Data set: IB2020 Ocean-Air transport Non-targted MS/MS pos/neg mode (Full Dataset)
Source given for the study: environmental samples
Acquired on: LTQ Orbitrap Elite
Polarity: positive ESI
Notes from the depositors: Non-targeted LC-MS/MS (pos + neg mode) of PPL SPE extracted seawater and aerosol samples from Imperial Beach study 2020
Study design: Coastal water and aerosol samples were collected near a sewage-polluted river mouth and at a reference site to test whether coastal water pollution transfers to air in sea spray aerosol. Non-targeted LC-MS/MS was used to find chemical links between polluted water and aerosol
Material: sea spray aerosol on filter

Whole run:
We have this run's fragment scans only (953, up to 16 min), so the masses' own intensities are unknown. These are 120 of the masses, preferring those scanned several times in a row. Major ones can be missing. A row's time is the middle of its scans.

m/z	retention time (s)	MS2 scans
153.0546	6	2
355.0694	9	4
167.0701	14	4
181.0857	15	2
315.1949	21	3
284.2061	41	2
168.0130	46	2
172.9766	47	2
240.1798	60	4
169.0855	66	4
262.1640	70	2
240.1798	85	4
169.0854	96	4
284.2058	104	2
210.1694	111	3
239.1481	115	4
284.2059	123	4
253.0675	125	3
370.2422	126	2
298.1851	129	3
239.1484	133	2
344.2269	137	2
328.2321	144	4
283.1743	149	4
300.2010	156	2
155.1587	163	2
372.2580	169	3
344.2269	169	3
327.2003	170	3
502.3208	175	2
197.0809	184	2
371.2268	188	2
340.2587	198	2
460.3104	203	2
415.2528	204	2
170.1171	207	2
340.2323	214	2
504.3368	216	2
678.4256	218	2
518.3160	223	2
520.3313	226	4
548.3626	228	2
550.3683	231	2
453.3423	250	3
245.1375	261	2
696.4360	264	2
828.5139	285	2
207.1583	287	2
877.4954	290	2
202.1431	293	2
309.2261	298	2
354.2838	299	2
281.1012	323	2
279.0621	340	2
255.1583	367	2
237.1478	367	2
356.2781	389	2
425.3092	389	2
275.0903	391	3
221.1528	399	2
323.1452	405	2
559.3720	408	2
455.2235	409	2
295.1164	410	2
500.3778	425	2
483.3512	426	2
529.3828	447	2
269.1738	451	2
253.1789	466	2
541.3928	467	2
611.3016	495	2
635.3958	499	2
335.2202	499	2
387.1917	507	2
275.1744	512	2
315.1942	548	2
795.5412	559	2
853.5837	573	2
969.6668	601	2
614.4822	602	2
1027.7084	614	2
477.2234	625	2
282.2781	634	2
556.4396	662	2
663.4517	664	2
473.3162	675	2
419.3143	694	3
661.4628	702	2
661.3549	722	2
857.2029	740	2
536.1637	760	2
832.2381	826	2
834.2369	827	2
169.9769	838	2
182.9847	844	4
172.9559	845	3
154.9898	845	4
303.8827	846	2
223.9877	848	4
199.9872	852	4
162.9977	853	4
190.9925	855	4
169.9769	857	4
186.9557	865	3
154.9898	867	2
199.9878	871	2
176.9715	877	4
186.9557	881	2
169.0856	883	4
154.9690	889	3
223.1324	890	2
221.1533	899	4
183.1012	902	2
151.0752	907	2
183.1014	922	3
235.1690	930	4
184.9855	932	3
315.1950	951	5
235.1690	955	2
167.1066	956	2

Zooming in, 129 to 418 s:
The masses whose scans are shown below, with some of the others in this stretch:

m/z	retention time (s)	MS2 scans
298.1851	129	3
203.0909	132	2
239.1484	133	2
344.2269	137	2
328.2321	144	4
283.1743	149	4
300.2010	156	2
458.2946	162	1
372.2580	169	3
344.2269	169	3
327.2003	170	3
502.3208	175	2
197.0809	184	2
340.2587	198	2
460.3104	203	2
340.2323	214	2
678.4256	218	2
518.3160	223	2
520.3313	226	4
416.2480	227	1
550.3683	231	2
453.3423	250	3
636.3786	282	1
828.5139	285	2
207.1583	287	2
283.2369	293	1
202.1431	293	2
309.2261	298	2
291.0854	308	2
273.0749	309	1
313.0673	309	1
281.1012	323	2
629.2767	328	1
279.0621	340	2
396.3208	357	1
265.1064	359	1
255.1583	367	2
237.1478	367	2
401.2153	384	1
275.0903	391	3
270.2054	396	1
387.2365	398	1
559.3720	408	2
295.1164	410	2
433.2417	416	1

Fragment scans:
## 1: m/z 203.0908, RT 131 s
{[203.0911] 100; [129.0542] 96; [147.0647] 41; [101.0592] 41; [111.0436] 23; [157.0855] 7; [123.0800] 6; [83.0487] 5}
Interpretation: C9H15O5+; most likely C9H14O5 as [M+H]+. No structure assigned.
Annotated peaks: m/z 203.0911 C9H15O5+ precursor; m/z 157.0855 C8H13O3+ (CH2O2 lost); m/z 147.0647 C6H11O4+ (C3H4O lost); m/z 129.0542 C6H9O3+ (C3H6O2 lost); m/z 123.0800 C8H11O+ (CH4O4 lost); m/z 111.0436 C6H7O2+ (C3H8O3 lost); m/z 101.0592 C5H9O2+; m/z 83.0487 C5H7O+
Possible structures (probability): 6-(2,3-dihydroxypropoxy)-6-oxohexanoic acid, O=C(O)CCCCC(=O)OCC(O)CO as [M+H-H2O]+: 0.09; 6-(oxiran-2-ylmethoxy)-6-oxohexanoic acid, O=C(O)CCCCC(=O)OCC1CO1 as [M+H]+: 0.03; O=C1CCCCC(=O)OCC(O)CO1 as [M+H]+ (in silico): 0.03; not listed: 0.85

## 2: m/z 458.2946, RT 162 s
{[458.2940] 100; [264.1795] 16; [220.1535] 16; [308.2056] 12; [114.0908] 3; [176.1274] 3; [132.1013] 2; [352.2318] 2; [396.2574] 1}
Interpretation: Ion formula probably C20H44NO10+.
Annotated peaks: m/z 458.2940 C20H44NO10+ precursor; m/z 396.2574 C18H38NO8+ (C2H6O2 lost); m/z 352.2318 C16H34NO7+; m/z 308.2056 C14H30NO6+; m/z 264.1795 C12H26NO5+; m/z 220.1535 C10H22NO4+; m/z 176.1274 C8H18NO3+; m/z 132.1013 C6H14NO2+; m/z 114.0908 C6H12NO+

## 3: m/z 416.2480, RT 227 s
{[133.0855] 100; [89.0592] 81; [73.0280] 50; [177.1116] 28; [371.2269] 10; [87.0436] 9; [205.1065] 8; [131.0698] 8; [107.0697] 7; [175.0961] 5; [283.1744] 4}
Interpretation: C17H38NO10+; most likely C17H34O10 as [M+NH4]+. No structure assigned.
Annotated peaks: m/z 371.2269 C16H35O9+ (CH3NO lost); m/z 283.1744 C12H27O7+; m/z 205.1065 C9H17O5+; m/z 177.1116 C8H17O4+; m/z 175.0961 C8H15O4+; m/z 133.0855 C6H13O3+; m/z 131.0698 C6H11O3+; m/z 107.0697 C4H11O3+; m/z 89.0592 C4H9O2+; m/z 87.0436 C4H7O2+; m/z 73.0280 C3H5O2+
Possible structures for C17H34O10 [M+NH4]+ (probability): COC(=O)COCCOCCOCCOCCOCCOCCOCCO: 0.21; O=COCCOCCOCCOCCOCCOCCOCCOCCO (in silico): 0.10; O=C(O)CCOCCOCCOCCOCCOCCOCCOCCO: 0.05; not listed: 0.64

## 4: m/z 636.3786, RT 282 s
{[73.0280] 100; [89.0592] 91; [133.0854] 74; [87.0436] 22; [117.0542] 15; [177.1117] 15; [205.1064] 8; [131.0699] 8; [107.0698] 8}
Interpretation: C27H58NO15+; most likely C27H54O15 as [M+NH4]+. No structure assigned.
Annotated peaks: m/z 205.1064 C9H17O5+; m/z 177.1117 C8H17O4+; m/z 133.0854 C6H13O3+; m/z 131.0699 C6H11O3+; m/z 117.0542 C5H9O3+; m/z 107.0698 C4H11O3+; m/z 89.0592 C4H9O2+; m/z 87.0436 C4H7O2+; m/z 73.0280 C3H5O2+
Possible structures for C27H54O15 [M+NH4]+ (probability): O=C(O)CCOCCOCCOCCOCCOCCOCCOCCOCCOCCOCCOCCOCCO: 0.16; O=COCCOCCOCCOCCOCCOCCOCCOCCOCCOCCOCCOCCOCCO (in silico): 0.11; COC(=O)COCCOCCOCCOCCOCCOCCOCCOCCOCCOCCOCCOCCO: 0.07; not listed: 0.66

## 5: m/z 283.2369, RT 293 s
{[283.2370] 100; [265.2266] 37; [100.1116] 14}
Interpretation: C16H31N2O2+; most likely C16H30N2O2 as [M+H]+. No structure assigned.
Annotated peaks: m/z 283.2370 C16H31N2O2+ precursor; m/z 265.2266 C16H29N2O+ (H2O lost); m/z 100.1116 C6H14N+
Possible structures for C16H30N2O2 [M+H]+ (probability): 1,8-diazacyclooctadecane-9,18-dione, O=C1CCCCCCCCC(=O)NCCCCCCN1: 0.45; not listed: 0.55

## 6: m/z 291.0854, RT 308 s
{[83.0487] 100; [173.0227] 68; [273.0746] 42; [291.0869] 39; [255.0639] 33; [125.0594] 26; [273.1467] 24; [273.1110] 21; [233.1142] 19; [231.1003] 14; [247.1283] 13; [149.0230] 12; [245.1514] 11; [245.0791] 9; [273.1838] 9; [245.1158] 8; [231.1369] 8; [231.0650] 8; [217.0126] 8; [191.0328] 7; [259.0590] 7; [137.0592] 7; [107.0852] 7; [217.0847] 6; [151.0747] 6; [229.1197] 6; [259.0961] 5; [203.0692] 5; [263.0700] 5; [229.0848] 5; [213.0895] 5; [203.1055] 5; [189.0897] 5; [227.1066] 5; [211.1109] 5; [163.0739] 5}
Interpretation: C15H15O6+; most likely C15H14O6 as [M+H]+. No structure assigned.
Annotated peaks: m/z 291.0869 C15H15O6+ precursor; m/z 273.0746 C15H13O5+ (H2O lost); m/z 259.0590 C14H11O5+ (CH4O lost); m/z 255.0639 C15H11O4+ (2 H2O lost); m/z 245.0791 C14H13O4+ (CH2O2 lost); m/z 231.0650 C13H11O4+ (C2H4O2 lost); m/z 229.0848 C14H13O3+ (CH2O3 lost); m/z 217.0847 C13H13O3+ (C2H2O3 lost); m/z 213.0895 C14H13O2+ (CH2O4 lost); m/z 203.1055 C13H15O2+ (C2O4 lost); m/z 203.0692 C12H11O3+ (C3H4O3 lost); m/z 191.0328 C10H7O4+; m/z 189.0897 C12H13O2+; m/z 163.0739 C10H11O2+; m/z 151.0747 C9H11O2+; m/z 149.0230 C8H5O3+; m/z 137.0592 C8H9O2+; m/z 125.0594 C7H9O2+; m/z 107.0852 C8H11+; m/z 83.0487 C5H7O+

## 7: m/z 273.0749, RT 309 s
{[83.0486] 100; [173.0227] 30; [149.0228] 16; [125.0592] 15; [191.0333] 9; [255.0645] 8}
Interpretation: Comes out with scan 6, and the two masses fit one molecule, C15H14O6, as [M+H]+ there and [M+H-H2O]+ here. That would make the ion C15H13O5+.
Annotated peaks: m/z 255.0645 C15H11O4+ (H2O lost); m/z 191.0333 C10H7O4+ (C5H6O lost); m/z 149.0228 C8H5O3+; m/z 125.0592 C7H9O2+; m/z 83.0486 C5H7O+

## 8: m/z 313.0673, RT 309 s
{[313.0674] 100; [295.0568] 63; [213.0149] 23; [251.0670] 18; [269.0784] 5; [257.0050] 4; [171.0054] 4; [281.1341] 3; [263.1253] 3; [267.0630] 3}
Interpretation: Comes out with scan 6, and together they fit one molecule, C15H14O6, as [M+H]+ there and [M+Na]+ here. The ion is then C15H14NaO6+.
Annotated peaks: m/z 313.0674 C15H14NaO6+ precursor; m/z 295.0568 C15H12NaO5+ (H2O lost); m/z 269.0784 C14H14NaO4+ (CO2 lost); m/z 257.0050 C11H6NaO6+ (C4H8 lost); m/z 251.0670 C14H12NaO3+ (CH2O3 lost); m/z 213.0149 C10H6NaO4+

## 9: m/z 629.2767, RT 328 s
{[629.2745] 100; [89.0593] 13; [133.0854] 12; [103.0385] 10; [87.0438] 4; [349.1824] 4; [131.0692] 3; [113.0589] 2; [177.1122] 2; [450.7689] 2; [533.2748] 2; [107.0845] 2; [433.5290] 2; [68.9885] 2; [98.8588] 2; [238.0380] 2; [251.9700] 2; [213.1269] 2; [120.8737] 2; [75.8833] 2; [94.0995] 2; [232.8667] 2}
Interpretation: Fragments with one fitting formula: 133.0854 C6H13O3+, 113.0589 C6H9O2+, 103.0385 C4H7O3+, 89.0593 C4H9O2+, 87.0438 C4H7O2+. Commonly read as 133.0854 (polyethylene glycol unit), 89.0593 (polyethylene glycol unit), though other structures fit.

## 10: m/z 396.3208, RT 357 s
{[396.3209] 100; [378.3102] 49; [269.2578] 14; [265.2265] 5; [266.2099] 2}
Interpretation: Ion formula probably C22H42N3O3+.
Annotated peaks: m/z 396.3209 C22H42N3O3+ precursor; m/z 378.3102 C22H40N3O2+ (H2O lost); m/z 269.2578 C16H33N2O+; m/z 266.2099 C16H28NO2+; m/z 265.2265 C16H29N2O+

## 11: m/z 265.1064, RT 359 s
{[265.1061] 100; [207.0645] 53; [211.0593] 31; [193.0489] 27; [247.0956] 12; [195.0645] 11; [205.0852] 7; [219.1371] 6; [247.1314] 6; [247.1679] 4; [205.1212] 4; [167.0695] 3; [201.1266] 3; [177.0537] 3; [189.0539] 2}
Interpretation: The ion is C14H17O5+.
Annotated peaks: m/z 265.1061 C14H17O5+ precursor; m/z 247.0956 C14H15O4+ (H2O lost); m/z 211.0593 C10H11O5+ (C4H6 lost); m/z 207.0645 C11H11O4+ (C3H6O lost); m/z 205.0852 C12H13O3+ (C2H4O2 lost); m/z 195.0645 C10H11O4+ (C4H6O lost); m/z 193.0489 C10H9O4+ (C4H8O lost); m/z 189.0539 C11H9O3+ (C3H8O2 lost); m/z 177.0537 C10H9O3+ (C4H8O2 lost); m/z 167.0695 C9H11O3+ (C5H6O2 lost)

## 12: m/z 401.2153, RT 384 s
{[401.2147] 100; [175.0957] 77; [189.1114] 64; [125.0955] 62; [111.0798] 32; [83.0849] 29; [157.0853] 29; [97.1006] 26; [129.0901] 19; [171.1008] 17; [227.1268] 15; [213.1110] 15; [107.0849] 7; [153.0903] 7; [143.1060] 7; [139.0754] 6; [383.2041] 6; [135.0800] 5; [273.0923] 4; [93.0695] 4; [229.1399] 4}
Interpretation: Ion formula probably C20H33O8+.
Annotated peaks: m/z 401.2147 C20H33O8+ precursor; m/z 383.2041 C20H31O7+ (H2O lost); m/z 227.1268 C12H19O4+; m/z 213.1110 C11H17O4+; m/z 189.1114 C9H17O4+; m/z 175.0957 C8H15O4+; m/z 171.1008 C9H15O3+; m/z 157.0853 C8H13O3+; m/z 153.0903 C9H13O2+; m/z 143.1060 C8H15O2+; m/z 139.0754 C8H11O2+; m/z 135.0800 C9H11O+; m/z 129.0901 C7H13O2+; m/z 125.0955 C8H13O+; m/z 111.0798 C7H11O+; m/z 107.0849 C8H11+; m/z 97.1006 C7H13+; m/z 93.0695 C7H9+; m/z 83.0849 C6H11+

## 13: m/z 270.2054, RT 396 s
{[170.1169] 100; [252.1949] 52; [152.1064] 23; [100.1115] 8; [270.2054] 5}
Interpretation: C15H28NO3+; most likely C15H27NO3 as [M+H]+. No structure assigned.
Annotated peaks: m/z 270.2054 C15H28NO3+ precursor; m/z 252.1949 C15H26NO2+ (H2O lost); m/z 170.1169 C9H16NO2+; m/z 152.1064 C9H14NO+; m/z 100.1115 C6H14N+

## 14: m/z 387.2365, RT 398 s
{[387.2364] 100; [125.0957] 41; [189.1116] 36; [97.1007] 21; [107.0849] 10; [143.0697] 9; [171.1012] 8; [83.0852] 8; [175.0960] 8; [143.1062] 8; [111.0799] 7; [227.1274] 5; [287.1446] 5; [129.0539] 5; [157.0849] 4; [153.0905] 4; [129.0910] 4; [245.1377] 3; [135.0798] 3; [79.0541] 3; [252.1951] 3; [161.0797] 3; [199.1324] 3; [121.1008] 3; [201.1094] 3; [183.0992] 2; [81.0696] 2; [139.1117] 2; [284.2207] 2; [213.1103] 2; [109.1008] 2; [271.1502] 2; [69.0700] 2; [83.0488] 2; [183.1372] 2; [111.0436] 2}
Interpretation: The ion is C20H35O7+.
Annotated peaks: m/z 387.2364 C20H35O7+ precursor; m/z 245.1377 C12H21O5+; m/z 227.1274 C12H19O4+; m/z 213.1103 C11H17O4+; m/z 199.1324 C11H19O3+; m/z 189.1116 C9H17O4+; m/z 183.1372 C11H19O2+; m/z 175.0960 C8H15O4+; m/z 171.1012 C9H15O3+; m/z 161.0797 C7H13O4+; m/z 157.0849 C8H13O3+; m/z 153.0905 C9H13O2+; m/z 143.1062 C8H15O2+; m/z 143.0697 C7H11O3+; m/z 139.1117 C9H15O+; m/z 135.0798 C9H11O+; m/z 129.0910 C7H13O2+; m/z 129.0539 C6H9O3+; m/z 125.0957 C8H13O+; m/z 121.1008 C9H13+; m/z 111.0799 C7H11O+; m/z 111.0436 C6H7O2+; m/z 109.1008 C8H13+; m/z 107.0849 C8H11+; m/z 97.1007 C7H13+; m/z 83.0852 C6H11+; m/z 83.0488 C5H7O+; m/z 81.0696 C6H9+; m/z 79.0541 C6H7+; m/z 69.0700 C5H9+

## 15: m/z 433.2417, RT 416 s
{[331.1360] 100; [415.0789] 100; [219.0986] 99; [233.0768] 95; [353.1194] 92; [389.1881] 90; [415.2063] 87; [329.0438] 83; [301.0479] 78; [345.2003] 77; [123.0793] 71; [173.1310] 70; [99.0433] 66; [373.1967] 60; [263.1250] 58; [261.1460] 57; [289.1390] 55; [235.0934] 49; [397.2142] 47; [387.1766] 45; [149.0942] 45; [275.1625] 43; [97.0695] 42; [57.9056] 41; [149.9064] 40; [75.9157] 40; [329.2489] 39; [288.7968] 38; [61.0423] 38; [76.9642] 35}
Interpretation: Ion formula probably C21H37O9+. Another ion of the same compound would help confirm this.

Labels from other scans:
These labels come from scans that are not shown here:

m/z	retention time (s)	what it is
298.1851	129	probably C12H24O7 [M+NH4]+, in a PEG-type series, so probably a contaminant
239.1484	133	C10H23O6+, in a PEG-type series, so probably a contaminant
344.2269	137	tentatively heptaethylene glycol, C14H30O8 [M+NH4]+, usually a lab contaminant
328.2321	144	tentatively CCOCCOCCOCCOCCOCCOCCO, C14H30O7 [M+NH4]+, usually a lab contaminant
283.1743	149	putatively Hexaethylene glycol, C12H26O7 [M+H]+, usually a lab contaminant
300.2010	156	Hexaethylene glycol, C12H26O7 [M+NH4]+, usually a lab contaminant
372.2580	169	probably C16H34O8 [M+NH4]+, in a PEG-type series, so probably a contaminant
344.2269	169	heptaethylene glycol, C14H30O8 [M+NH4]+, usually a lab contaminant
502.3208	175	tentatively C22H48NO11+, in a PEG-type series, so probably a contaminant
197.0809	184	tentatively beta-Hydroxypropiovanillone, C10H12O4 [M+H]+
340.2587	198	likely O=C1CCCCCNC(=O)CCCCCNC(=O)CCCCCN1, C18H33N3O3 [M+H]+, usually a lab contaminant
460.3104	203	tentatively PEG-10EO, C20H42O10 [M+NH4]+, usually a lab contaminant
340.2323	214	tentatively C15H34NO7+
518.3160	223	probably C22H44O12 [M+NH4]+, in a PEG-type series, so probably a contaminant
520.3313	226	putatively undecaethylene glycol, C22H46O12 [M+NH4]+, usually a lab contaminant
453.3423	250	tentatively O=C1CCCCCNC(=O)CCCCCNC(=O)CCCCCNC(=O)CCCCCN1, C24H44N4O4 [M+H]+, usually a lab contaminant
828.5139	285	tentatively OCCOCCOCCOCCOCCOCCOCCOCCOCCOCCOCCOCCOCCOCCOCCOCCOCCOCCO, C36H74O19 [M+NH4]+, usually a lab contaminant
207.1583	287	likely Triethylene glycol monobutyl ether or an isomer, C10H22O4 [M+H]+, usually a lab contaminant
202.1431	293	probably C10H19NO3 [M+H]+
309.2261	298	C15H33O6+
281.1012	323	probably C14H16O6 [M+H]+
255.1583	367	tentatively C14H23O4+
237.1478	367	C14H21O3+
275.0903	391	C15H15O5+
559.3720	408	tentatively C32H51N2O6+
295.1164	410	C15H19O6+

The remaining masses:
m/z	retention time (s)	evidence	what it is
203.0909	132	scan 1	probably C9H14O5 [M+H]+
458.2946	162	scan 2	tentatively C20H44NO10+, in a PEG-type series, so probably a contaminant
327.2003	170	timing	probably [M+H]+ of the molecule that gives 344.2269 (heptaethylene glycol), usually a lab contaminant
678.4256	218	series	probably an ethoxylated polymer, in a series with steps of C2H4O
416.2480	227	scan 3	probably C17H34O10 [M+NH4]+
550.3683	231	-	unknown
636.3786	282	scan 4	probably C27H54O15 [M+NH4]+
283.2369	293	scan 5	probably C16H30N2O2 [M+H]+
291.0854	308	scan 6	probably C15H14O6 [M+H]+
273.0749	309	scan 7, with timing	probably [M+H-H2O]+ of the molecule that gives 291.0854 (C15H14O6)
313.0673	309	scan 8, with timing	probably [M+Na]+ of the molecule that gives 291.0854 (C15H14O6)
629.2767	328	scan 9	unknown
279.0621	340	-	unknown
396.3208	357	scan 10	tentatively C22H42N3O3+
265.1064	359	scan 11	C14H17O5+
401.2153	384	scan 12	tentatively C20H33O8+
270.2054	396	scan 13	probably C15H27NO3 [M+H]+
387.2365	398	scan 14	C20H35O7+
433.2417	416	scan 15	tentatively C21H37O9+

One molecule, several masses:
- At 169 s, 2 masses probably come from one molecule, heptaethylene glycol (C14H30O8), usually a lab contaminant: 344.2269 [M+NH4]+ and 327.2003 [M+H]+.
- At 308 s, 3 masses probably come from one molecule, C15H14O6: 291.0854 [M+H]+, 313.0673 [M+Na]+ and 273.0749 [M+H-H2O]+.